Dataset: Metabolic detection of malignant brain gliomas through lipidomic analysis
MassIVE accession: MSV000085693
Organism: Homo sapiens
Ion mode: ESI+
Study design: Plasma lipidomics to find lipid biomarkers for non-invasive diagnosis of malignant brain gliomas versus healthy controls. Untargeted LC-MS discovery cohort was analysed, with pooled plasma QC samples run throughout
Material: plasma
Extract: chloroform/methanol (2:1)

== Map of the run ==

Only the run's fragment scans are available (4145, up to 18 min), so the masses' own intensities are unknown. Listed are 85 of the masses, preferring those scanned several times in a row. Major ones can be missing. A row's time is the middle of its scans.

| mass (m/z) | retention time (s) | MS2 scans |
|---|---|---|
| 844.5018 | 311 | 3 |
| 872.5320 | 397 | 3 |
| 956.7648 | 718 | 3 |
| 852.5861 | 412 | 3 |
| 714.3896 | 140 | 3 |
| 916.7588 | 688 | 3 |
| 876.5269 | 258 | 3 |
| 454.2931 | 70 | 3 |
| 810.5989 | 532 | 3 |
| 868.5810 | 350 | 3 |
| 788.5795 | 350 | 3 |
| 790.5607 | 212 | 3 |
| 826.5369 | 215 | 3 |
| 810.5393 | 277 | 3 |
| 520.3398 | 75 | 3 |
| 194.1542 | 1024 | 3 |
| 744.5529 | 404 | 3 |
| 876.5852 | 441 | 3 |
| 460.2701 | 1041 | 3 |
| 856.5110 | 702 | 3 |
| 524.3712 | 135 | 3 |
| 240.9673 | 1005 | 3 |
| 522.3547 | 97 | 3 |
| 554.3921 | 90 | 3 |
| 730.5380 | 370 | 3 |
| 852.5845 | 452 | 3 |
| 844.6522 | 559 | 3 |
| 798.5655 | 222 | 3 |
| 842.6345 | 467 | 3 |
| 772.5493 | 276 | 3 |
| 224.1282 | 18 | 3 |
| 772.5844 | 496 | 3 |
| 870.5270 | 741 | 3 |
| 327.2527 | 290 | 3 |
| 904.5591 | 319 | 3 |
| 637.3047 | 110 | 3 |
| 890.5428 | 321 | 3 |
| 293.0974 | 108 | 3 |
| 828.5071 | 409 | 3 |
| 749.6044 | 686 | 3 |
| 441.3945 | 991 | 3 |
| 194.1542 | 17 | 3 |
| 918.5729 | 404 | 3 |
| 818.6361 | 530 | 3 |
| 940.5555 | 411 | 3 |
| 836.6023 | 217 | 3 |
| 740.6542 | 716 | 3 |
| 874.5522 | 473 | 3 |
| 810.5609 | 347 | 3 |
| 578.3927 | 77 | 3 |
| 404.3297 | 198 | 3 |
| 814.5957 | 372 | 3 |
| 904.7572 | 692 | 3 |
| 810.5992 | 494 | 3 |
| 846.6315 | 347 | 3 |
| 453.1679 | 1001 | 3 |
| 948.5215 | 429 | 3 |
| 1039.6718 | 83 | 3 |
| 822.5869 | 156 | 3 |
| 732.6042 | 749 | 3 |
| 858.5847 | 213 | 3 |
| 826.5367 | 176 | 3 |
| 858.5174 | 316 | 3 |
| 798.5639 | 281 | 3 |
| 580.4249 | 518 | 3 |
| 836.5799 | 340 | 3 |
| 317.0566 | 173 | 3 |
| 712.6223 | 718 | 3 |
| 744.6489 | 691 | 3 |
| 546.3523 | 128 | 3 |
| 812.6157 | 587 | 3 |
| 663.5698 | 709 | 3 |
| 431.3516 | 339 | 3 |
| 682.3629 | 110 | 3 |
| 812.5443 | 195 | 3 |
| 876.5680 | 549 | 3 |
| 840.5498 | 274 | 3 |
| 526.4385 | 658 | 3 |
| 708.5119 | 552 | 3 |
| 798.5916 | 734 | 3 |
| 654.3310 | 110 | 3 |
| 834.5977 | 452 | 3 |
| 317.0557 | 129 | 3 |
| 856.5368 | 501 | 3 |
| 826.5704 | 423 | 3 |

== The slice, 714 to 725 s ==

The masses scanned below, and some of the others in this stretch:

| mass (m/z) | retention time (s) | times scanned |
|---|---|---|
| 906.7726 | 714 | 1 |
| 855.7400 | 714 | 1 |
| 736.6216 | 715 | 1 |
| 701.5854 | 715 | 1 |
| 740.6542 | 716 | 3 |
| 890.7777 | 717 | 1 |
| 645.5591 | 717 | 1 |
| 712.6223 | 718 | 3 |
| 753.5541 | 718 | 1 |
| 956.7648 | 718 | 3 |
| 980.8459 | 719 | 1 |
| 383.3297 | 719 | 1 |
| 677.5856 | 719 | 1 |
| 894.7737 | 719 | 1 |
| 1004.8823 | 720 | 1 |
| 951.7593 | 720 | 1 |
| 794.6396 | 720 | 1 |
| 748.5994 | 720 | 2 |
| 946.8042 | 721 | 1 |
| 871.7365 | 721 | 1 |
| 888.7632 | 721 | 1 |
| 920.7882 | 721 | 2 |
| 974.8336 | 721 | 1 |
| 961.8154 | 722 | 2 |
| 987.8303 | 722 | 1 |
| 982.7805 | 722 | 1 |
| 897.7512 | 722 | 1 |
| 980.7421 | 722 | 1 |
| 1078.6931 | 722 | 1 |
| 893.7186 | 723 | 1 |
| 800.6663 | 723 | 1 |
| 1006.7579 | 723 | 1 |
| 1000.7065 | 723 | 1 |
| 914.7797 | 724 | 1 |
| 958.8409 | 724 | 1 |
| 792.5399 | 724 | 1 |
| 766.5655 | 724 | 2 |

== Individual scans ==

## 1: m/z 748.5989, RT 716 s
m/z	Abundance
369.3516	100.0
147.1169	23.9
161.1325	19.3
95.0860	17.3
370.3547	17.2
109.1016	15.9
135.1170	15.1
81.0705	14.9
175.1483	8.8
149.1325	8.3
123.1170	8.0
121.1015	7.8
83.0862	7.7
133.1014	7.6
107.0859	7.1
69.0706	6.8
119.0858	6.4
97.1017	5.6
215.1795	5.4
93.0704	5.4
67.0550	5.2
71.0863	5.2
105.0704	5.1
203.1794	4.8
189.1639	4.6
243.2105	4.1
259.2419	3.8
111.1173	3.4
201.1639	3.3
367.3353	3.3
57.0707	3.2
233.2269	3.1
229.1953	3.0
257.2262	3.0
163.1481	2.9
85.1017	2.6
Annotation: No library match. No formula scored well. Low-mass fragments fit 161.1325 C12H17+, 149.1325 C11H17+, 147.1169 C11H15+, 135.1170 C10H15+, 133.1014 C10H13+, 123.1170 C9H15+, 121.1015 C9H13+, 119.0858 C9H11+, 109.1016 C8H13+, 107.0859 C8H11+, 105.0704 C8H9+, 97.1017 C7H13+, 95.0860 C7H11+, 93.0704 C7H9+, 83.0862 C6H11+, 81.0705 C6H9+, 71.0863 C5H11+, 69.0706 C5H9+, 67.0550 C5H7+.

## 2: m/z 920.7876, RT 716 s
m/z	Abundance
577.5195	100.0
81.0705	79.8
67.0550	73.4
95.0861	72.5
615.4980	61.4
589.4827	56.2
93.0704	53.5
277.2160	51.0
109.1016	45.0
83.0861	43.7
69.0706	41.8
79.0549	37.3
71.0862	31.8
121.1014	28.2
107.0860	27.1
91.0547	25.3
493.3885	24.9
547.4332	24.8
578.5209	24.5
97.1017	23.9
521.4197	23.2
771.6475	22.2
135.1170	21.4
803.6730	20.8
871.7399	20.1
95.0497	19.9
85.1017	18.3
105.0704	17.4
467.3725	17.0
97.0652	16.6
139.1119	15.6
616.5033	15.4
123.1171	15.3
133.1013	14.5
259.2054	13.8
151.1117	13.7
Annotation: Tentative composition C56H106NO8+.
Peak formulas, by exact mass: 67.0550 = C5H7+; 69.0706 = C5H9+; 71.0862 = C5H11+; 79.0549 = C6H7+; 81.0705 = C6H9+; 83.0861 = C6H11+; 85.1017 = C6H13+; 91.0547 = C7H7+; 93.0704 = C7H9+; 95.0497 = C6H7O+; 95.0861 = C7H11+; 97.0652 = C6H9O+; 97.1017 = C7H13+; 105.0704 = C8H9+; 107.0860 = C8H11+; 109.1016 = C8H13+; 121.1014 = C9H13+; 123.1171 = C9H15+; 133.1013 = C10H13+; 135.1170 = C10H15+; 139.1119 = C9H15O+; 151.1117 = C10H15O+; 259.2054 = C18H27O+; 277.2160 = C18H29O2+; 467.3725 = C28H51O5+; 493.3885 = C30H53O5+; 521.4197 = C32H57O5+; 577.5195 = C37H69O4+; 589.4827 = C37H65O5+; 871.7399 = C55H99O7+

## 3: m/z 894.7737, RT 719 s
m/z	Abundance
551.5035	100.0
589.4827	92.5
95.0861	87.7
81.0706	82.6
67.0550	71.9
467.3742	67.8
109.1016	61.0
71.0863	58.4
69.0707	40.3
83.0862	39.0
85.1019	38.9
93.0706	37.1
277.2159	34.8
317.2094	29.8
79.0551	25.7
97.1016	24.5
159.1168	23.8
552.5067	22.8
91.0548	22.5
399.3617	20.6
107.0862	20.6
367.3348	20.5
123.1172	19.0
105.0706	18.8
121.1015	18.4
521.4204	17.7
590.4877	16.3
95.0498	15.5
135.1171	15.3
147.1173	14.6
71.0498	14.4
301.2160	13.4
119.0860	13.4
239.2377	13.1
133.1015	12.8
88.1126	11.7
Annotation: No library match. No formula scored well. Low-mass fragments fit 159.1168 C12H15+, 147.1173 C11H15+, 135.1171 C10H15+, 133.1015 C10H13+, 123.1172 C9H15+, 121.1015 C9H13+, 119.0860 C9H11+, 109.1016 C8H13+, 107.0862 C8H11+, 105.0706 C8H9+, 97.1016 C7H13+, 95.0861 C7H11+, 93.0706 C7H9+, 91.0548 C7H7+, 88.1126 C5H14N+, 85.1019 C6H13+, 83.0862 C6H11+, 81.0706 C6H9+, 79.0551 C6H7+, 71.0863 C5H11+, 71.0498 C4H7O+, 69.0707 C5H9+, 67.0550 C5H7+.

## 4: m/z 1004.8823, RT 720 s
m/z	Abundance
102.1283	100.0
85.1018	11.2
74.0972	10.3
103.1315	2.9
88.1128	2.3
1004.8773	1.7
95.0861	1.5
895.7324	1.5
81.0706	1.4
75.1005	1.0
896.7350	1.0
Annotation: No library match. No formula scored well. Low-mass fragments fit 102.1283 C6H16N+, 85.1018 C6H13+, 74.0972 C4H12N+.

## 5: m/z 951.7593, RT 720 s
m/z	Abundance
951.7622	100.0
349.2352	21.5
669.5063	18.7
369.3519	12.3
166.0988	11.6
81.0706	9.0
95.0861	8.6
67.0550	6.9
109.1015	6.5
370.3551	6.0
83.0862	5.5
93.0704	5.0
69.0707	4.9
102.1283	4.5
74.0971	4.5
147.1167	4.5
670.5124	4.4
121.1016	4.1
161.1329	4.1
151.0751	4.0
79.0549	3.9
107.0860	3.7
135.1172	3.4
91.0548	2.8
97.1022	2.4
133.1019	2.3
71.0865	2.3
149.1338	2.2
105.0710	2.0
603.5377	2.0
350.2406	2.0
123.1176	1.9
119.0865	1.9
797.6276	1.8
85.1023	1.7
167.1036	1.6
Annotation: Tentative composition C58H104NaO8+.
Peak formulas, by exact mass: 67.0550 = C5H7+; 69.0707 = C5H9+; 71.0865 = C5H11+; 79.0549 = C6H7+; 81.0706 = C6H9+; 83.0862 = C6H11+; 85.1023 = C6H13+; 91.0548 = C7H7+; 93.0704 = C7H9+; 95.0861 = C7H11+; 97.1022 = C7H13+; 105.0710 = C8H9+; 107.0860 = C8H11+; 109.1015 = C8H13+; 119.0865 = C9H11+; 121.1016 = C9H13+; 123.1176 = C9H15+; 133.1019 = C10H13+; 135.1172 = C10H15+; 147.1167 = C11H15+; 149.1338 = C11H17+; 151.0751 = C9H11O2+; 161.1329 = C12H17+; 166.0988 = C10H14O2+•; 349.2352 = C19H34NaO4+; 669.5063 = C40H70NaO6+; 951.7622 = C58H104NaO8+ precursor

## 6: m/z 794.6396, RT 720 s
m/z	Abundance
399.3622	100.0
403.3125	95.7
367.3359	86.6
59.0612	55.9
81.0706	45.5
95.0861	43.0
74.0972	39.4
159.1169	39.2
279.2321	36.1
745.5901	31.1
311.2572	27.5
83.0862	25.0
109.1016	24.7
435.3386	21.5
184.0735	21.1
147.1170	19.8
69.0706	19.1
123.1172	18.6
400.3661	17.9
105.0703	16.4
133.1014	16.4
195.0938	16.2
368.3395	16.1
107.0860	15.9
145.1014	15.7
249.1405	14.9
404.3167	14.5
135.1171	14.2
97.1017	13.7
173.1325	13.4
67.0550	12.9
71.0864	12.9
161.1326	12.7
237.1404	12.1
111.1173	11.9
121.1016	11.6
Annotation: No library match. No formula scored well. Low-mass fragments fit 161.1326 C12H17+, 159.1169 C12H15+, 147.1170 C11H15+, 145.1014 C11H13+, 135.1171 C10H15+, 133.1014 C10H13+, 123.1172 C9H15+, 121.1016 C9H13+, 111.1173 C8H15+, 109.1016 C8H13+, 107.0860 C8H11+, 105.0703 C8H9+, 97.1017 C7H13+, 95.0861 C7H11+, 83.0862 C6H11+, 81.0706 C6H9+, 74.0972 C4H12N+, 71.0864 C5H11+, 69.0706 C5H9+, 67.0550 C5H7+, 59.0612 C2H7N2+.

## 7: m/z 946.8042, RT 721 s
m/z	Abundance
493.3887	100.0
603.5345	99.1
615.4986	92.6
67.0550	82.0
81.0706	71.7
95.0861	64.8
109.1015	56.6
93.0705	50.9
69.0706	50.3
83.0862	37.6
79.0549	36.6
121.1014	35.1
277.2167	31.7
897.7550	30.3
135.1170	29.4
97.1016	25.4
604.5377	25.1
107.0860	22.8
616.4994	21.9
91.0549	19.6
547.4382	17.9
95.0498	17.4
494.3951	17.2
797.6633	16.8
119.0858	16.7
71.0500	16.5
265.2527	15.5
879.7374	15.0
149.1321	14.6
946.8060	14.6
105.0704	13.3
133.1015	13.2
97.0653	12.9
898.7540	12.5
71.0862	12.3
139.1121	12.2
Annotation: Tentative composition C58H108NO8+.
Peak formulas, by exact mass: 67.0550 = C5H7+; 69.0706 = C5H9+; 71.0500 = C4H7O+; 71.0862 = C5H11+; 79.0549 = C6H7+; 81.0706 = C6H9+; 83.0862 = C6H11+; 91.0549 = C7H7+; 93.0705 = C7H9+; 95.0498 = C6H7O+; 95.0861 = C7H11+; 97.0653 = C6H9O+; 97.1016 = C7H13+; 105.0704 = C8H9+; 107.0860 = C8H11+; 109.1015 = C8H13+; 119.0858 = C9H11+; 121.1014 = C9H13+; 133.1015 = C10H13+; 135.1170 = C10H15+; 139.1121 = C9H15O+; 149.1321 = C11H17+; 265.2527 = C18H33O+; 277.2167 = C18H29O2+; 493.3887 = C30H53O5+; 494.3951 = C37H50+•; 547.4382 = C34H59O5+; 603.5345 = C39H71O4+; 615.4986 = C39H67O5+; 897.7550 = C57H101O7+; 898.7540 = C56H100NO7+; 946.8060 = C58H108NO8+ precursor

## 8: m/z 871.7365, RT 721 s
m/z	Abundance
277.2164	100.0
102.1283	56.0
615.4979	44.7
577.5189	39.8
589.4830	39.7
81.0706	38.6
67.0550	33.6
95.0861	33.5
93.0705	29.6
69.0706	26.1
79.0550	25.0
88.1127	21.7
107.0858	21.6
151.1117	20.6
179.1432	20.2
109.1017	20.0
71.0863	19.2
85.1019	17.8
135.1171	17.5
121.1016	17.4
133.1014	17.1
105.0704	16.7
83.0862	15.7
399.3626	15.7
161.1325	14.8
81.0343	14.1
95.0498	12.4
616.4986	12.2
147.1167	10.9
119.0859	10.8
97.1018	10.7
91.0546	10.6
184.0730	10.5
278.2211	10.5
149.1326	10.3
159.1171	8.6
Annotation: C55H99O7+; most likely C55H98O7 as [M+H]+. No structure assigned. A better scan would help confirm this.
Peak formulas, by exact mass: 67.0550 = C5H7+; 69.0706 = C5H9+; 71.0863 = C5H11+; 79.0550 = C6H7+; 81.0343 = C5H5O+; 81.0706 = C6H9+; 83.0862 = C6H11+; 85.1019 = C6H13+; 91.0546 = C7H7+; 93.0705 = C7H9+; 95.0498 = C6H7O+; 95.0861 = C7H11+; 97.1018 = C7H13+; 105.0704 = C8H9+; 107.0858 = C8H11+; 109.1017 = C8H13+; 119.0859 = C9H11+; 121.1016 = C9H13+; 133.1014 = C10H13+; 135.1171 = C10H15+; 147.1167 = C11H15+; 149.1326 = C11H17+; 151.1117 = C10H15O+; 159.1171 = C12H15+; 161.1325 = C12H17+; 179.1432 = C12H19O+; 277.2164 = C18H29O2+; 399.3626 = C28H47O+; 577.5189 = C37H69O4+; 589.4830 = C37H65O5+; 615.4979 = C39H67O5+

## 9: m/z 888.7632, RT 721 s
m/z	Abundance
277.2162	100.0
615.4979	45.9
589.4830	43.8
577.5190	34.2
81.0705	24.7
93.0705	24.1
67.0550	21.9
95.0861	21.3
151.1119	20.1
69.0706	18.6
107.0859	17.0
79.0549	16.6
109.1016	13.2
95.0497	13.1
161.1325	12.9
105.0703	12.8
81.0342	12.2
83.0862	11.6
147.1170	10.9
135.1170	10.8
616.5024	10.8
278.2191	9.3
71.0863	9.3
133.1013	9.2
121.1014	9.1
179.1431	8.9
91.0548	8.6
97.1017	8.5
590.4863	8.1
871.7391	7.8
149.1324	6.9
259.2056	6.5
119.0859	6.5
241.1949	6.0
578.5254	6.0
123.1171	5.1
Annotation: Appears at about the same time as scan 8, and the two masses fit one molecule, C55H98O7, as [M+H]+ there and [M+NH4]+ here. That would make the ion C55H102NO7+.
Peak formulas, by exact mass: 67.0550 = C5H7+; 69.0706 = C5H9+; 71.0863 = C5H11+; 79.0549 = C6H7+; 81.0342 = C5H5O+; 81.0705 = C6H9+; 83.0862 = C6H11+; 91.0548 = C7H7+; 93.0705 = C7H9+; 95.0497 = C6H7O+; 95.0861 = C7H11+; 97.1017 = C7H13+; 105.0703 = C8H9+; 107.0859 = C8H11+; 109.1016 = C8H13+; 119.0859 = C9H11+; 121.1014 = C9H13+; 123.1171 = C9H15+; 133.1013 = C10H13+; 135.1170 = C10H15+; 147.1170 = C11H15+; 149.1324 = C11H17+; 151.1119 = C10H15O+; 161.1325 = C12H17+; 179.1431 = C12H19O+; 241.1949 = C18H25+; 259.2056 = C18H27O+; 277.2162 = C18H29O2+; 577.5190 = C37H69O4+; 589.4830 = C37H65O5+; 615.4979 = C39H67O5+; 871.7391 = C55H99O7+ loss of NH3

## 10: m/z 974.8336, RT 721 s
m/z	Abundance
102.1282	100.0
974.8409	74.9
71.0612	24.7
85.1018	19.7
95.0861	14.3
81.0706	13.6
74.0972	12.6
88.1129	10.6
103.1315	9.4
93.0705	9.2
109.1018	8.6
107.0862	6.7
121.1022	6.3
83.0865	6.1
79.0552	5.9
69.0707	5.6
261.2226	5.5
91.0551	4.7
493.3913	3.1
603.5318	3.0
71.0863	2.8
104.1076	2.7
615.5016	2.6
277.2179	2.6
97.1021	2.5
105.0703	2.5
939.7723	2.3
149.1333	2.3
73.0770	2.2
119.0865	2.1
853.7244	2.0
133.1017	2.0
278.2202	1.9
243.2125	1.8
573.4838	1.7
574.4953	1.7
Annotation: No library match. No formula scored well. Low-mass fragments fit 121.1022 C9H13+, 109.1018 C8H13+, 107.0862 C8H11+, 102.1282 C6H16N+, 95.0861 C7H11+, 93.0705 C7H9+, 88.1129 C5H14N+, 85.1018 C6H13+, 83.0865 C6H11+, 81.0706 C6H9+, 79.0552 C6H7+, 74.0972 C4H12N+, 71.0612 C3H7N2+, 69.0707 C5H9+.

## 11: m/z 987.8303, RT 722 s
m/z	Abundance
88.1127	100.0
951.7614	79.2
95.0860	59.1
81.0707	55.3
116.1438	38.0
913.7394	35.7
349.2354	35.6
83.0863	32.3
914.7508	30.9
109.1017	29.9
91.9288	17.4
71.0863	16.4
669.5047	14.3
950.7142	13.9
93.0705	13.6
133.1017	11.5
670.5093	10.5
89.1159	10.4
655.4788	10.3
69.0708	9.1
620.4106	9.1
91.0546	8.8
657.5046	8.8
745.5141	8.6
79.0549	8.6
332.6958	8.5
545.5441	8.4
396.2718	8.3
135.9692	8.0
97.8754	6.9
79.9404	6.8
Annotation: Tentative composition C60H111N2O8+. Another ion of the same compound would help confirm this.
Peak formulas, by exact mass: 69.0708 = C5H9+; 71.0863 = C5H11+; 79.0549 = C6H7+; 81.0707 = C6H9+; 83.0863 = C6H11+; 88.1127 = C5H14N+; 91.0546 = C7H7+; 93.0705 = C7H9+; 95.0860 = C7H11+; 109.1017 = C8H13+; 116.1438 = C7H18N+; 133.1017 = C10H13+; 349.2354 = C16H33N2O6+; 396.2718 = C29H34N+; 545.5441 = C36H69N2O+; 657.5046 = C36H69N2O8+; 669.5047 = C37H69N2O8+; 913.7394 = C56H99NO8+•; 914.7508 = C56H100NO8+ loss of C4H11N

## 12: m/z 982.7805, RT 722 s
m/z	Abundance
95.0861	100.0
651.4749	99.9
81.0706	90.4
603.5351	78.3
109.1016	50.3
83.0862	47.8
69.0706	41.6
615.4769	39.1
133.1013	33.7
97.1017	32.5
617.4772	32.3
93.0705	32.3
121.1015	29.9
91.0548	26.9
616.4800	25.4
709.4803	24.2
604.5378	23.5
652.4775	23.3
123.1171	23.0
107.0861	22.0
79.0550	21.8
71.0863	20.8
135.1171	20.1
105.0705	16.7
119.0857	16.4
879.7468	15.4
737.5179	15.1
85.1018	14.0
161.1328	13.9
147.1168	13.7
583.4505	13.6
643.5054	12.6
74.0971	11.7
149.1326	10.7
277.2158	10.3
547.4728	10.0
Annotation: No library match. No formula scored well. Low-mass fragments fit 161.1328 C12H17+, 149.1326 C11H17+, 147.1168 C11H15+, 135.1171 C10H15+, 133.1013 C10H13+, 123.1171 C9H15+, 121.1015 C9H13+, 119.0857 C9H11+, 109.1016 C8H13+, 107.0861 C8H11+, 105.0705 C8H9+, 97.1017 C7H13+, 95.0861 C7H11+, 93.0705 C7H9+, 91.0548 C7H7+, 85.1018 C6H13+, 83.0862 C6H11+, 81.0706 C6H9+, 79.0550 C6H7+, 74.0971 C4H12N+, 71.0863 C5H11+, 69.0706 C5H9+.

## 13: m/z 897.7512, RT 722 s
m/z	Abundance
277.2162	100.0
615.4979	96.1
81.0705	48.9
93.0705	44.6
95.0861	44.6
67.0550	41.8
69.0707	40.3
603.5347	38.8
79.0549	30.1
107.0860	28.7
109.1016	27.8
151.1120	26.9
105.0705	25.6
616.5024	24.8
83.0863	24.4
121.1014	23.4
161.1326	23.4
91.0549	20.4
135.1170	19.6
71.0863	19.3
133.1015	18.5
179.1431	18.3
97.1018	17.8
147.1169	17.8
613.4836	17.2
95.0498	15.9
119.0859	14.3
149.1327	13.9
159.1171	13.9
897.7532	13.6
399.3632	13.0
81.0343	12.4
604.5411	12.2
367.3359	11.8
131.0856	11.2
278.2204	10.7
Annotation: Tentative composition C55H102NaO7+.
Peak formulas, by exact mass: 67.0550 = C5H7+; 69.0707 = C5H9+; 71.0863 = C5H11+; 79.0549 = C6H7+; 81.0343 = C5H5O+; 81.0705 = C6H9+; 83.0863 = C6H11+; 91.0549 = C7H7+; 93.0705 = C7H9+; 95.0498 = C6H7O+; 95.0861 = C7H11+; 97.1018 = C7H13+; 105.0705 = C8H9+; 107.0860 = C8H11+; 109.1016 = C8H13+; 119.0859 = C9H11+; 121.1014 = C9H13+; 131.0856 = C10H11+; 133.1015 = C10H13+; 135.1170 = C10H15+; 147.1169 = C11H15+; 149.1327 = C11H17+; 151.1120 = C10H15O+; 159.1171 = C12H15+; 161.1326 = C12H17+; 179.1431 = C12H19O+; 613.4836 = C37H66NaO5+; 897.7532 = C55H102NaO7+ precursor

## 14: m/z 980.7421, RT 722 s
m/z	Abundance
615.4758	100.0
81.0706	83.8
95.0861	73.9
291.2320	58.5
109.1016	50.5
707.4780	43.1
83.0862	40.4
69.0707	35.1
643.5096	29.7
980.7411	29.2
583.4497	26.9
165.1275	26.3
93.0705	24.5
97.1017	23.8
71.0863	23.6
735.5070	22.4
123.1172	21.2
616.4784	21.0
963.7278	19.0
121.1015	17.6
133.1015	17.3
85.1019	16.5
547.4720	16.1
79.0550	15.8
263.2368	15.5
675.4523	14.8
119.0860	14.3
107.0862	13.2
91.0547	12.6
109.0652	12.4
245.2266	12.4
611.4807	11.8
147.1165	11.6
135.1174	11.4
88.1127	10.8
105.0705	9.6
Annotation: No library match. No formula scored well. Low-mass fragments fit 135.1174 C10H15+, 133.1015 C10H13+, 123.1172 C9H15+, 121.1015 C9H13+, 119.0860 C9H11+, 109.1016 C8H13+, 107.0862 C8H11+, 105.0705 C8H9+, 97.1017 C7H13+, 95.0861 C7H11+, 93.0705 C7H9+, 91.0547 C7H7+, 88.1127 C5H14N+, 85.1019 C6H13+, 83.0862 C6H11+, 81.0706 C6H9+, 79.0550 C6H7+, 71.0863 C5H11+, 69.0707 C5H9+.

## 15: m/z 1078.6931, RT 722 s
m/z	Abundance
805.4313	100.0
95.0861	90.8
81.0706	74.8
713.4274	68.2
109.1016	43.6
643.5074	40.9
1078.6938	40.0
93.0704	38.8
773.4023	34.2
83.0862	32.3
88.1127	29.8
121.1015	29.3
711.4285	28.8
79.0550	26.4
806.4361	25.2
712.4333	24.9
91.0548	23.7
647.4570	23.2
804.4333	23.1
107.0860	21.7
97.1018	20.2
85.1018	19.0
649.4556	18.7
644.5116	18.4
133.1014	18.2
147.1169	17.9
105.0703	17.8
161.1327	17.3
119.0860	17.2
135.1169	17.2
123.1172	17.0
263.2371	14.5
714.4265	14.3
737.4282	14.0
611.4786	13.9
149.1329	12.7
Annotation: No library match. No formula scored well. Low-mass fragments fit 161.1327 C12H17+, 149.1329 C11H17+, 147.1169 C11H15+, 135.1169 C10H15+, 133.1014 C10H13+, 123.1172 C9H15+, 121.1015 C9H13+, 119.0860 C9H11+, 109.1016 C8H13+, 107.0860 C8H11+, 105.0703 C8H9+, 97.1018 C7H13+, 95.0861 C7H11+, 93.0704 C7H9+, 91.0548 C7H7+, 88.1127 C5H14N+, 85.1018 C6H13+, 83.0862 C6H11+, 81.0706 C6H9+, 79.0550 C6H7+.

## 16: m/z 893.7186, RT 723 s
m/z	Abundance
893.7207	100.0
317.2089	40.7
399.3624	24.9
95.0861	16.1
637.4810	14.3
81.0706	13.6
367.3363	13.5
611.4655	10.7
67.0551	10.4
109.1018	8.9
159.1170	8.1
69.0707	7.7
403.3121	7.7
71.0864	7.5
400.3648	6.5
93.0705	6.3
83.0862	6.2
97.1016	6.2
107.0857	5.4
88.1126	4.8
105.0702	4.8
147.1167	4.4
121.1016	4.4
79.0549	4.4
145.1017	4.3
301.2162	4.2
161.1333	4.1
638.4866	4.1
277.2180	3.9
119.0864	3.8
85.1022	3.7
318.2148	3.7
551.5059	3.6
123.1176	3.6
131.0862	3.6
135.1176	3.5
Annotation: Elutes with scan 8, and the two masses fit one molecule, C55H98O7, as [M+H]+ there and [M+Na]+ here. So this ion is probably C55H98NaO7+.
Peak formulas, by exact mass: 67.0551 = C5H7+; 69.0707 = C5H9+; 71.0864 = C5H11+; 79.0549 = C6H7+; 81.0706 = C6H9+; 83.0862 = C6H11+; 85.1022 = C6H13+; 93.0705 = C7H9+; 95.0861 = C7H11+; 97.1016 = C7H13+; 105.0702 = C8H9+; 107.0857 = C8H11+; 109.1018 = C8H13+; 119.0864 = C9H11+; 121.1016 = C9H13+; 123.1176 = C9H15+; 131.0862 = C10H11+; 135.1176 = C10H15+; 145.1017 = C11H13+; 147.1167 = C11H15+; 159.1170 = C12H15+; 161.1333 = C12H17+; 277.2180 = C18H29O2+; 317.2089 = C18H30NaO3+; 637.4810 = C39H66NaO5+; 893.7207 = C55H98NaO7+ precursor

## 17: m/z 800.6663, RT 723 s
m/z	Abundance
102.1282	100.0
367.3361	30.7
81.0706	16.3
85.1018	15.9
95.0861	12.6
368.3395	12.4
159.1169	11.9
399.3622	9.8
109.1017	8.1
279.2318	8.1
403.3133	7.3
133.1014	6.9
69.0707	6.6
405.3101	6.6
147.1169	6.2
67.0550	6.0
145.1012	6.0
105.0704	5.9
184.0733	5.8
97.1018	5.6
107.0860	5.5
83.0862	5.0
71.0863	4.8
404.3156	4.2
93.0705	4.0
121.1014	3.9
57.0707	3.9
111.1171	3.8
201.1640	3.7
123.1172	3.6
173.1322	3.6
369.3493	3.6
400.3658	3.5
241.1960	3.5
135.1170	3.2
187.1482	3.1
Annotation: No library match. No formula scored well. Low-mass fragments fit 159.1169 C12H15+, 147.1169 C11H15+, 145.1012 C11H13+, 133.1014 C10H13+, 109.1017 C8H13+, 107.0860 C8H11+, 105.0704 C8H9+, 102.1282 C6H16N+, 97.1018 C7H13+, 95.0861 C7H11+, 85.1018 C6H13+, 83.0862 C6H11+, 81.0706 C6H9+, 69.0707 C5H9+, 67.0550 C5H7+.

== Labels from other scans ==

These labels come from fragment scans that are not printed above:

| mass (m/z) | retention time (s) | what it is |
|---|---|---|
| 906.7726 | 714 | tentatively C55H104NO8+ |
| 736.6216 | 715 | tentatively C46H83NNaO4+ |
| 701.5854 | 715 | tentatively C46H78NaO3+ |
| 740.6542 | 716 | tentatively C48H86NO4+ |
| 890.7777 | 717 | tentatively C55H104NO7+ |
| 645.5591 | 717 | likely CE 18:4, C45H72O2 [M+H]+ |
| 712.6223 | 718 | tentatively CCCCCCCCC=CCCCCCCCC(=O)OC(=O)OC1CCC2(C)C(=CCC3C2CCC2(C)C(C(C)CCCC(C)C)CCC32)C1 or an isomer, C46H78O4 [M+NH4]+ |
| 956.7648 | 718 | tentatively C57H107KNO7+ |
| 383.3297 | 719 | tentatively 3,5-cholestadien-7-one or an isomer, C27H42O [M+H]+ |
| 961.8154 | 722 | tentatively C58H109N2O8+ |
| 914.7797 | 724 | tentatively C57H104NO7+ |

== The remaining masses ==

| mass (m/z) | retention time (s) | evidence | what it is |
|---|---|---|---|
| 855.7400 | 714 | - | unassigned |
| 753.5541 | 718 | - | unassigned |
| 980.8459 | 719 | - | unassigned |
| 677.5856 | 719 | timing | probably [M+H-H2O]+ of the molecule that gives 712.6223 (C46H78O4) |
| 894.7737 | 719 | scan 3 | unassigned |
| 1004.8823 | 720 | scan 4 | unassigned |
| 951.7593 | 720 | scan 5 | tentatively C58H104NaO8+ |
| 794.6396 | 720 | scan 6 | unassigned |
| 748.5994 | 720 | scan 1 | unassigned |
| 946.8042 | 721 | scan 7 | tentatively C58H108NO8+ |
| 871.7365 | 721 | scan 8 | probably C55H98O7 [M+H]+ |
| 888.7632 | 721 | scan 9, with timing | probably [M+NH4]+ of the molecule that gives 871.7365 (C55H98O7) |
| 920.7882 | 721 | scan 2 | tentatively C56H106NO8+ |
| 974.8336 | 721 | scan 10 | unassigned |
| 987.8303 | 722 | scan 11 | tentatively C60H111N2O8+ |
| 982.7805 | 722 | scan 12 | unassigned |
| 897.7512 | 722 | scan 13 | tentatively C55H102NaO7+ |
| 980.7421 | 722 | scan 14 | unassigned |
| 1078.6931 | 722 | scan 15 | unassigned |
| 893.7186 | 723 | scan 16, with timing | probably [M+Na]+ of the molecule that gives 871.7365 (C55H98O7) |
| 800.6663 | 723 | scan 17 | unassigned |
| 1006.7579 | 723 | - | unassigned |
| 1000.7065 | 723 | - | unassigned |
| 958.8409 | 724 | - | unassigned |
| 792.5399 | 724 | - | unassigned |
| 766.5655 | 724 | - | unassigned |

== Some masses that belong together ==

- At 718 s, 2 masses probably come from one molecule, tentatively CCCCCCCCC=CCCCCCCCC(=O)OC(=O)OC1CCC2(C)C(=CCC3C2CCC2(C)C(C(C)CCCC(C)C)CCC32)C1 or an isomer (C46H78O4): 712.6223 [M+NH4]+ and 677.5856 [M+H-H2O]+.
- At 721 s, 3 masses probably come from one molecule, C55H98O7: 871.7365 [M+H]+, 893.7186 [M+Na]+ and 888.7632 [M+NH4]+.